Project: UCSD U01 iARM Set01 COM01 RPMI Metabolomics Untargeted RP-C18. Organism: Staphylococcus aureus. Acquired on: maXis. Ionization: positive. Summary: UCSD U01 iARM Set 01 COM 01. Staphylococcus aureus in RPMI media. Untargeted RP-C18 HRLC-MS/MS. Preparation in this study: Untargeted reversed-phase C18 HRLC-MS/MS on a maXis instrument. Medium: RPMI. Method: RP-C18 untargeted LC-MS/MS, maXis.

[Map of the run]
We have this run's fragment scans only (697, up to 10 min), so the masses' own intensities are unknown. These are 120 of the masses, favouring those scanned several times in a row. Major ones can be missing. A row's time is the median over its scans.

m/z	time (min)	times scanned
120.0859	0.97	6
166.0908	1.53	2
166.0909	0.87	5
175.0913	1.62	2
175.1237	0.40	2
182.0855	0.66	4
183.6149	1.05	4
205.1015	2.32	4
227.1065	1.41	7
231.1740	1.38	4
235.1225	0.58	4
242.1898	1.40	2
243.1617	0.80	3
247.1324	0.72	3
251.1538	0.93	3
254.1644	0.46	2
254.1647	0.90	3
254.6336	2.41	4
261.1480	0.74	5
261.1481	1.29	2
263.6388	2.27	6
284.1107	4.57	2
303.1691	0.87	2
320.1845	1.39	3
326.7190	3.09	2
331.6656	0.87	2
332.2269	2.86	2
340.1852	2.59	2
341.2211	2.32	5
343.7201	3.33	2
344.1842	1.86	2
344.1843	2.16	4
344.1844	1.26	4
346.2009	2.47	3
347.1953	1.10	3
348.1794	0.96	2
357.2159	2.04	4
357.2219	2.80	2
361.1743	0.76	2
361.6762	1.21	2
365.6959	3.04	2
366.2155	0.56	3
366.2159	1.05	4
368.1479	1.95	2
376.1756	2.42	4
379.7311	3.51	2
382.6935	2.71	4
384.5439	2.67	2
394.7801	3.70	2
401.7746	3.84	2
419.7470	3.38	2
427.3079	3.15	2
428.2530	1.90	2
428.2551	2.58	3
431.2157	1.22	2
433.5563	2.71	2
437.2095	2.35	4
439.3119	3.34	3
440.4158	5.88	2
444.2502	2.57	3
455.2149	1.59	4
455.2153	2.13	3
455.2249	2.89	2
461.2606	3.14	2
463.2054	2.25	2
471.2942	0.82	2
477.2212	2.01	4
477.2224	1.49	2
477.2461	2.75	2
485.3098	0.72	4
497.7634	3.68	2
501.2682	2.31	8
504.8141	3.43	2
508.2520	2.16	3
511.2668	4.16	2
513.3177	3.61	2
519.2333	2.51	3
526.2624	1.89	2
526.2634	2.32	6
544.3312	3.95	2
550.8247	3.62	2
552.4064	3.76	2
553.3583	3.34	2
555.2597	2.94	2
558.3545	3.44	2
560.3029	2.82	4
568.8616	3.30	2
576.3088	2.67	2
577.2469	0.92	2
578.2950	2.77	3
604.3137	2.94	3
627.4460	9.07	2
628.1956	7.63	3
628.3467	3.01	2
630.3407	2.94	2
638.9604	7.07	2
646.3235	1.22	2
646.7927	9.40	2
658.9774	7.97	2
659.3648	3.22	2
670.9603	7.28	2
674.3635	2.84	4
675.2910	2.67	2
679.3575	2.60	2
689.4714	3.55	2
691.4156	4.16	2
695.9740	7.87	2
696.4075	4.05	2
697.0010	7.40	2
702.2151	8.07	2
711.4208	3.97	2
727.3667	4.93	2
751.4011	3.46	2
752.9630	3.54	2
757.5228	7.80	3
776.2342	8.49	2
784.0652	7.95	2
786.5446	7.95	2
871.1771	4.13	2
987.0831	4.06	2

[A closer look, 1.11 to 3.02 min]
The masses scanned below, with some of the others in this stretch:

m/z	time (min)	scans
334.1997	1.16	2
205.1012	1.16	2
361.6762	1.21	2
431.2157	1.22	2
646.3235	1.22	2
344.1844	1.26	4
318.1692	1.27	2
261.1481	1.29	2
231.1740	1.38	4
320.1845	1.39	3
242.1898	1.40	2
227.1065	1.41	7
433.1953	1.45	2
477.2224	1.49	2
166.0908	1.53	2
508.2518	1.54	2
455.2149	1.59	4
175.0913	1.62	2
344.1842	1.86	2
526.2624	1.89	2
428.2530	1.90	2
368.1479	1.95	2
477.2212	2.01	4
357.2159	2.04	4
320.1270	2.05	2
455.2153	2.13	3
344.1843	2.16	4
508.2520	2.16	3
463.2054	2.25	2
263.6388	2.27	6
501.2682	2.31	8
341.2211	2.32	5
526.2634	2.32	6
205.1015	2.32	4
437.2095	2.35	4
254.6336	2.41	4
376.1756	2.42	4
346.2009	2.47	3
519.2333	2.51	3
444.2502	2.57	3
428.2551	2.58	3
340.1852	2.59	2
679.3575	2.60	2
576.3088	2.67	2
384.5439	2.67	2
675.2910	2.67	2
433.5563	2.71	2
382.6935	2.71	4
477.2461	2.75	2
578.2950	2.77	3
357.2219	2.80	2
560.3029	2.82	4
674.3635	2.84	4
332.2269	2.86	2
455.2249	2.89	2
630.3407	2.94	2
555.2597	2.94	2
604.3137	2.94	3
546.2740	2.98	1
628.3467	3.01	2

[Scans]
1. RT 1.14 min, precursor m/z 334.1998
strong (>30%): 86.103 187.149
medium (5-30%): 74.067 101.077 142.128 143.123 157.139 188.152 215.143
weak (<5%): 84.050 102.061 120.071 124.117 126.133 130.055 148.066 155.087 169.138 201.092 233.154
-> Tentative composition C14H28N3O6+. This scan alone may not settle the call. Much of the strong signal is not assigned to this ion.

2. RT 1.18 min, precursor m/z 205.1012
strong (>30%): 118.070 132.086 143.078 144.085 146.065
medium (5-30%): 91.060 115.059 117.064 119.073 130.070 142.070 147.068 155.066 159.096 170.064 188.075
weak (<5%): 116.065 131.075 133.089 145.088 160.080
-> Precursor loses NH3 to 188.075, H2O + NH3 to 170.064, CH2O2 to 159.096, C2H5NO2 to 130.070. Ranked ion formulas (unconfirmed): C8H17N2O2S+ 0.90. Top candidate: [M+H]+ of C8H16N2O2S. If C8H17N2O2S+: assigned product ions: 188.075 C8H14NO2S+, 170.064 C8H12NOS+, 160.080 C7H14NOS+, 159.096 C7H15N2S+, 155.066 C7H11N2S+, 146.065 C6H12NOS+, 144.085 C7H14NS+, 142.070 C7H12NS+, 132.086 C6H14NS+, 130.070 C6H12NS+, 118.070 C5H12NS+, 115.059 C6H11S+. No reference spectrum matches.

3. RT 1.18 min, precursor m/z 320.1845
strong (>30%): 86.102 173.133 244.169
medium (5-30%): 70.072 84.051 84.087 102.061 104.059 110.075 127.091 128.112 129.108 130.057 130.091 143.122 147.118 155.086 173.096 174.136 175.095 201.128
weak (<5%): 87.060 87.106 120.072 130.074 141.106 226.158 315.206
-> Small ions: 155.086 C12H11+, 147.118 C11H15+. No confident formula. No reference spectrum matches.

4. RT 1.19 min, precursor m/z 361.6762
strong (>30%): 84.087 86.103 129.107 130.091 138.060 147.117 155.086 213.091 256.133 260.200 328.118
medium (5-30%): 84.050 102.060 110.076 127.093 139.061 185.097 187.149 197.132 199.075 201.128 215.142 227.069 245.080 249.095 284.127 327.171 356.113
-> Small ions: 155.086 C12H11+, 147.117 C11H15+. No confident formula. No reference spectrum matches.

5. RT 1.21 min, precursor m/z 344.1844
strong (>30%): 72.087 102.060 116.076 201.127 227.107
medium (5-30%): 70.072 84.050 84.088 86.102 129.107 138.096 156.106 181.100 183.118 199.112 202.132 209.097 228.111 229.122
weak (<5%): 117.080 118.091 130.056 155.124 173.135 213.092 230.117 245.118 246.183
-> Tentative composition C15H26N3O6+. Much of the strong signal is not assigned to this ion.

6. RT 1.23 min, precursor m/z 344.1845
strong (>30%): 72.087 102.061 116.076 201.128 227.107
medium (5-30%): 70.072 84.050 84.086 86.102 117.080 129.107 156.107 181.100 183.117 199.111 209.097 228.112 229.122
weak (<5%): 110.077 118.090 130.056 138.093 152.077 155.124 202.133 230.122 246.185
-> Tentative composition C15H26N3O6+. Much of the strong signal is not assigned to this ion.

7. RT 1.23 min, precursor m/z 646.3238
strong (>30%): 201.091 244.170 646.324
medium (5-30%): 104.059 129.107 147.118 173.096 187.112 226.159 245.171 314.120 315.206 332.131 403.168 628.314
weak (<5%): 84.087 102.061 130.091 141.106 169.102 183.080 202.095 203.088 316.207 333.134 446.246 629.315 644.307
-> Likely CSCCC(NC(=O)C(C)NC(=O)C(N)CCC(=O)O)C(=O)NC(C)C(=O)N1CCCC1C(=O)NC(CCCCN)C(=O)O or a close isomer (C27H47N7O9S, [M+H]+).
Fragment ions: 147.118 C11H15+ | 173.096 C12H13O+ | 187.112 C13H15O+ | 226.159 C16H20N+ | 244.170 C16H22NO+ | 628.314 C27H46N7O8S+ | 646.324 precursor

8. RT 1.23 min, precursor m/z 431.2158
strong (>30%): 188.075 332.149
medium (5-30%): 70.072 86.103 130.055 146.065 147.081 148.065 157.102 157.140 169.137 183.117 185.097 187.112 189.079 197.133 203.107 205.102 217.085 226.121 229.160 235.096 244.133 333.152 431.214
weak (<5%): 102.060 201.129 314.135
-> C18H31N4O8+; most likely C18H30N4O8 as [M+H]+. No structure assigned.
Fragment ions: 147.081 C10H11O+ | 157.102 C12H13+ | 183.117 C14H15+ | 185.097 C13H13O+ | 187.112 C13H15O+ | 197.133 C15H17+ | 201.129 C14H17O+ | 203.107 C13H15O2+ | 205.102 C16H13+ | 229.160 C16H21O+ | 244.133 C15H18NO2+ | 314.135 C13H20N3O6+ | 431.214 precursor
Structure candidates for C18H30N4O8 [M+H]+, most likely first: CC(C)C(N)C(=O)N1CCCC1C(=O)NC(CO)C(=O)NC(CCC(=O)O)C(=O)O (in silico) (0.10) | none of these (0.90)

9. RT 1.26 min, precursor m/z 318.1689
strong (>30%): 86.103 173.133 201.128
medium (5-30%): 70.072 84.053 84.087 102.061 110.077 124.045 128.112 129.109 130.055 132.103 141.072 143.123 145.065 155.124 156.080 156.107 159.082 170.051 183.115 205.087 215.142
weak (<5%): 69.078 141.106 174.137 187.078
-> Tentative composition C13H24N3O6+. The call may need more than this one scan. Much of the strong signal is not assigned to this ion.

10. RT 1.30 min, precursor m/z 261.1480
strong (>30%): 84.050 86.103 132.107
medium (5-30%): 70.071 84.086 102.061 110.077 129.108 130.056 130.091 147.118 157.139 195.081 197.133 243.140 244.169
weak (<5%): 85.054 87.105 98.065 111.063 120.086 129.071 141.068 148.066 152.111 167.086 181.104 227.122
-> Tentative composition C11H21N2O5+. The call may need more than this one scan. Much of the strong signal is not assigned to this ion.

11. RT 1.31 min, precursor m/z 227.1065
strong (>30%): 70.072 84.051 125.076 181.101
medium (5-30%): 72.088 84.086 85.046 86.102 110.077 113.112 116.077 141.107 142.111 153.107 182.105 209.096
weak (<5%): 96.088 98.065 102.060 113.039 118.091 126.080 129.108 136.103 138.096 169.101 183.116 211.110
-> Precursor loses H2O to 209.096, CH2O2 to 181.101, C3H2O3 to 141.107. No confident formula. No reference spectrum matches.

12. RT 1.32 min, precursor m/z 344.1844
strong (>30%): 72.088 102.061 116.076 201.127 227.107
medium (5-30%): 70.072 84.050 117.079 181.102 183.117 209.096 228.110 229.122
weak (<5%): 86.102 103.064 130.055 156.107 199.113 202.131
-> Tentative composition C15H26N3O6+. Much of the strong signal is not assigned to this ion.

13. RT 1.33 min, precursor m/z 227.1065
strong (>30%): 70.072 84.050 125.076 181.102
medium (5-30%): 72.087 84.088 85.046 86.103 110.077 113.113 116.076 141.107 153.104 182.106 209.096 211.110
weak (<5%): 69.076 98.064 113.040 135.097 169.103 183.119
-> Precursor loses H2O to 209.096, CH2O2 to 181.102, C3H2O3 to 141.107. No confident formula. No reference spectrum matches.

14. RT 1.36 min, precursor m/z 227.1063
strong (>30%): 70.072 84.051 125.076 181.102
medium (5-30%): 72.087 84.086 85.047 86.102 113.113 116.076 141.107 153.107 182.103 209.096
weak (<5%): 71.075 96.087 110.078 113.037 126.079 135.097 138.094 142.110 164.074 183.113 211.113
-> Precursor loses H2O to 209.096, CH2O2 to 181.102. No confident formula. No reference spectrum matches.

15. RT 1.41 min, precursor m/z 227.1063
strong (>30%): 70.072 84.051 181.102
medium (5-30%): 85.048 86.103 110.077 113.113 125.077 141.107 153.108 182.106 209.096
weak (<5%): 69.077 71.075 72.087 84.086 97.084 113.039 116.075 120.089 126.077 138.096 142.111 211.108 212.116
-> Precursor loses H2O to 209.096, CH2O2 to 181.102, C3H2O3 to 141.107. No confident formula. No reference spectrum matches.

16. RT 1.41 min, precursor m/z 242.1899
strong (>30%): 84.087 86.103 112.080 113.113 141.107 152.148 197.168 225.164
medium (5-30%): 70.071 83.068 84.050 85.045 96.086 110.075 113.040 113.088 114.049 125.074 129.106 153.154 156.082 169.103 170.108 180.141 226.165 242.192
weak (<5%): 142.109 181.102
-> Precursor loses NH3 to 225.164, CH3NO to 197.168. Small ions: 156.082 C11H10N+. No confident formula. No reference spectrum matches.

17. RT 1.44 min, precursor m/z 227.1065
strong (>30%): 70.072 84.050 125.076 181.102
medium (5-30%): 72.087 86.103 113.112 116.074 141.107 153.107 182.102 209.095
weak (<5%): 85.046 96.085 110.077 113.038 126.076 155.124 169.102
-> Precursor loses H2O to 209.095, CH2O2 to 181.102, C3H2O3 to 141.107. No confident formula. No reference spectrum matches.

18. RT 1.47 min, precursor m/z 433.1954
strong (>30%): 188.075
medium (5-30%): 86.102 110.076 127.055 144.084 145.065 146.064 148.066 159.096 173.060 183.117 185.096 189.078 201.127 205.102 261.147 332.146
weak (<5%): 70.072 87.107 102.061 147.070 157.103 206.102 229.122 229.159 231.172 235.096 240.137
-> Ranked ion formulas (unconfirmed): C26H29N2O2S+ 0.14. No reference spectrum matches.

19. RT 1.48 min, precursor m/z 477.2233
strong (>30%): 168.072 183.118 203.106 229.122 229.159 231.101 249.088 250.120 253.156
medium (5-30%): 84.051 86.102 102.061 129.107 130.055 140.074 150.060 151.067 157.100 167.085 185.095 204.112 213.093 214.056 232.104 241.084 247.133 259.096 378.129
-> Probably not a sample metabolite as such: calcium adduct ion, CaC15H39N3O11+.

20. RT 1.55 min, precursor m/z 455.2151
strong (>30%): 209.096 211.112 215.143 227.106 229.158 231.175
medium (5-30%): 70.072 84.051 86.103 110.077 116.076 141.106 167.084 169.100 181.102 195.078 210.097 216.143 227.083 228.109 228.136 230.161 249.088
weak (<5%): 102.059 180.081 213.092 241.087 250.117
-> Tentative composition C20H31N4O8+. The call may need more than this one scan.
Fragment ions: 167.084 C13H11+ | 169.100 C13H13+ | 180.081 C13H10N+ | 181.102 C14H13+ | 195.078 C9H11N2O3+ | 209.096 C15H13O+ | 211.112 C15H15O+ | 213.092 C14H13O2+ | 215.143 C15H19O+ | 227.083 C13H11N2O2+ | 229.158 C16H21O+ | 231.175 C16H23O+ | 241.087 C15H13O3+ | 249.088 C12H13N2O4+ | 250.117 C12H16N3O3+
Structure candidates for C20H30N4O8 [M+H]+, most likely first: CC(C)C(NC(=O)C1CCCN1C(=O)C(CCC(=O)O)NC(=O)C1CCC(=O)N1)C(=O)O (in silico) (0.10) | none of these (0.90)

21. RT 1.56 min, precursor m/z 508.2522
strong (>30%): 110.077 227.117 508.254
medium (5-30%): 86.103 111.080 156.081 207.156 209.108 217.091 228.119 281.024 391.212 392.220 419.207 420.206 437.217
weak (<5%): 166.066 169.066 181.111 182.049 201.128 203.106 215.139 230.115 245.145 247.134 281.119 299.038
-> Tentative composition C22H34N7O7+. This ion alone may not settle the call.
Fragment ions: 156.081 C11H10N+ | 166.066 C12H8N+ | 169.066 C12H9O+ | 201.128 C14H17O+ | 207.156 C6H19N6O2+ | 209.108 C14H13N2+ | 215.139 C10H19N2O3+ | 227.117 C14H15N2O+ | 247.134 C15H19O3+ | 437.217 C19H29N6O6+ | 508.254 precursor

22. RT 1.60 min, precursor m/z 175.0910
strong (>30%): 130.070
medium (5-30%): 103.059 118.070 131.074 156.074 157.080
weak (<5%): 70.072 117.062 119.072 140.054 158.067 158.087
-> Precursor loses H2O to 157.080, CH3NO to 130.070. Ranked ion formulas (unconfirmed): C7H15N2OS+ 0.44. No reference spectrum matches.

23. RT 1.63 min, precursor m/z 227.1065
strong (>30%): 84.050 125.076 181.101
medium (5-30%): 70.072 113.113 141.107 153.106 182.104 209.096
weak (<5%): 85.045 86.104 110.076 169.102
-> Precursor loses H2O to 209.096, CH2O2 to 181.101. No confident formula. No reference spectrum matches.

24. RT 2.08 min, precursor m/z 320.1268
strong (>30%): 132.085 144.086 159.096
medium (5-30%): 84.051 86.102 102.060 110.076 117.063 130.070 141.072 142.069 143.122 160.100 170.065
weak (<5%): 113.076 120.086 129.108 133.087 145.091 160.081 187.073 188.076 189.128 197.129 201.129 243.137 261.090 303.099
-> C15H18N3O5+; most likely C15H17N3O5 as [M+H]+. No structure assigned.

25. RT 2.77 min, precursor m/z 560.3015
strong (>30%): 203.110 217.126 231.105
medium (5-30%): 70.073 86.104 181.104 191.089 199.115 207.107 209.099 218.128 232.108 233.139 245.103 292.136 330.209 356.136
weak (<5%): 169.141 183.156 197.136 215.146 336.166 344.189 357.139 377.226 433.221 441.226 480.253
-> C24H42N5O10+; most likely C24H41N5O10 as [M+H]+. No structure assigned. Much of the strong signal is not assigned to this ion.

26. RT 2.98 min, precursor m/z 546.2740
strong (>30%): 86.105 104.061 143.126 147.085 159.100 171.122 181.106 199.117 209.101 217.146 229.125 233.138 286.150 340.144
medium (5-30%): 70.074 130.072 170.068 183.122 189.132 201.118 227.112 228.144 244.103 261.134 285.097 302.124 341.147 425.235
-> Ranked ion formulas (unconfirmed): C26H44NO9S+ 0.18. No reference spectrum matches.

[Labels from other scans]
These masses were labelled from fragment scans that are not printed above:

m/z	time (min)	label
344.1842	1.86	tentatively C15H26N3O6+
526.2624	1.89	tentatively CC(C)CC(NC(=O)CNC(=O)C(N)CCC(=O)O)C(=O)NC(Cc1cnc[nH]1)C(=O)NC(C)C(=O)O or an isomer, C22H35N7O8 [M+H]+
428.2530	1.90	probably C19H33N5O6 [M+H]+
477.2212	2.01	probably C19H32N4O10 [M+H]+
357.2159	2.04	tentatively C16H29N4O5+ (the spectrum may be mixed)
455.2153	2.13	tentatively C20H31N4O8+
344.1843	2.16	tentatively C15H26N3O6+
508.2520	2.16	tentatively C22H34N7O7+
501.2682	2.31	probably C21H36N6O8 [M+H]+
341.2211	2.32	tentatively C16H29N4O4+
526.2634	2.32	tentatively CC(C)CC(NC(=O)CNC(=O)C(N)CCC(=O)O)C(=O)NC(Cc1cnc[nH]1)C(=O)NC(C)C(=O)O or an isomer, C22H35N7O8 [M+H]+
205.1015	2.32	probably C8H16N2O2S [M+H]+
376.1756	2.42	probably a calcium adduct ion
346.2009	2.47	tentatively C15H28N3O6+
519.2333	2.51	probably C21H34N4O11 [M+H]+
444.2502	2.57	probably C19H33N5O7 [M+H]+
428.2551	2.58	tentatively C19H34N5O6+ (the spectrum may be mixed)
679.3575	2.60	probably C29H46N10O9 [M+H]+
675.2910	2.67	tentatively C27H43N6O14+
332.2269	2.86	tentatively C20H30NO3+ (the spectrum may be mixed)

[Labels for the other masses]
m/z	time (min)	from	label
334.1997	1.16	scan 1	tentatively C14H28N3O6+ (the spectrum may be mixed)
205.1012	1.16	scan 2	unlabelled
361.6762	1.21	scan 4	unlabelled
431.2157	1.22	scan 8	probably C18H30N4O8 [M+H]+
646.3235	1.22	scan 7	likely CSCCC(NC(=O)C(C)NC(=O)C(N)CCC(=O)O)C(=O)NC(C)C(=O)N1CCCC1C(=O)NC(CCCCN)C(=O)O or an isomer, C27H47N7O9S [M+H]+
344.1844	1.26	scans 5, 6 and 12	tentatively C15H26N3O6+ (the spectrum may be mixed)
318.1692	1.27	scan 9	tentatively C13H24N3O6+ (the spectrum may be mixed)
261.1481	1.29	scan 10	tentatively C11H21N2O5+ (the spectrum may be mixed)
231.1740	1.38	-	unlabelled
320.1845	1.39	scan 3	unlabelled
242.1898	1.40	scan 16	unlabelled
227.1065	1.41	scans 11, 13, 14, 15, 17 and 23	unlabelled
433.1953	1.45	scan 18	unlabelled
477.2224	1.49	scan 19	probably a calcium adduct ion
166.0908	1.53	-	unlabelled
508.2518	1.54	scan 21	tentatively C22H34N7O7+
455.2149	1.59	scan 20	tentatively C20H31N4O8+
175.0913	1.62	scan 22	unlabelled
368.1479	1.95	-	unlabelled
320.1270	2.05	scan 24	probably C15H17N3O5 [M+H]+
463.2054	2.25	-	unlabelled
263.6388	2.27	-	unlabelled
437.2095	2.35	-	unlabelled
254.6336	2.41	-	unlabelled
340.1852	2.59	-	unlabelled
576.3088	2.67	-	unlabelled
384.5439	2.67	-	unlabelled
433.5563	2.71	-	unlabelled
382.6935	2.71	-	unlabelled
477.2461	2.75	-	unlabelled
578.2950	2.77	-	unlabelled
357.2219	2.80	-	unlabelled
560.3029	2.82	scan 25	probably C24H41N5O10 [M+H]+ (the spectrum may be mixed)
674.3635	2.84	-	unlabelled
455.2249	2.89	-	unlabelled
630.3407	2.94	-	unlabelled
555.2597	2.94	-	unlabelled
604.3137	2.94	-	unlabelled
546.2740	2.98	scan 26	unlabelled
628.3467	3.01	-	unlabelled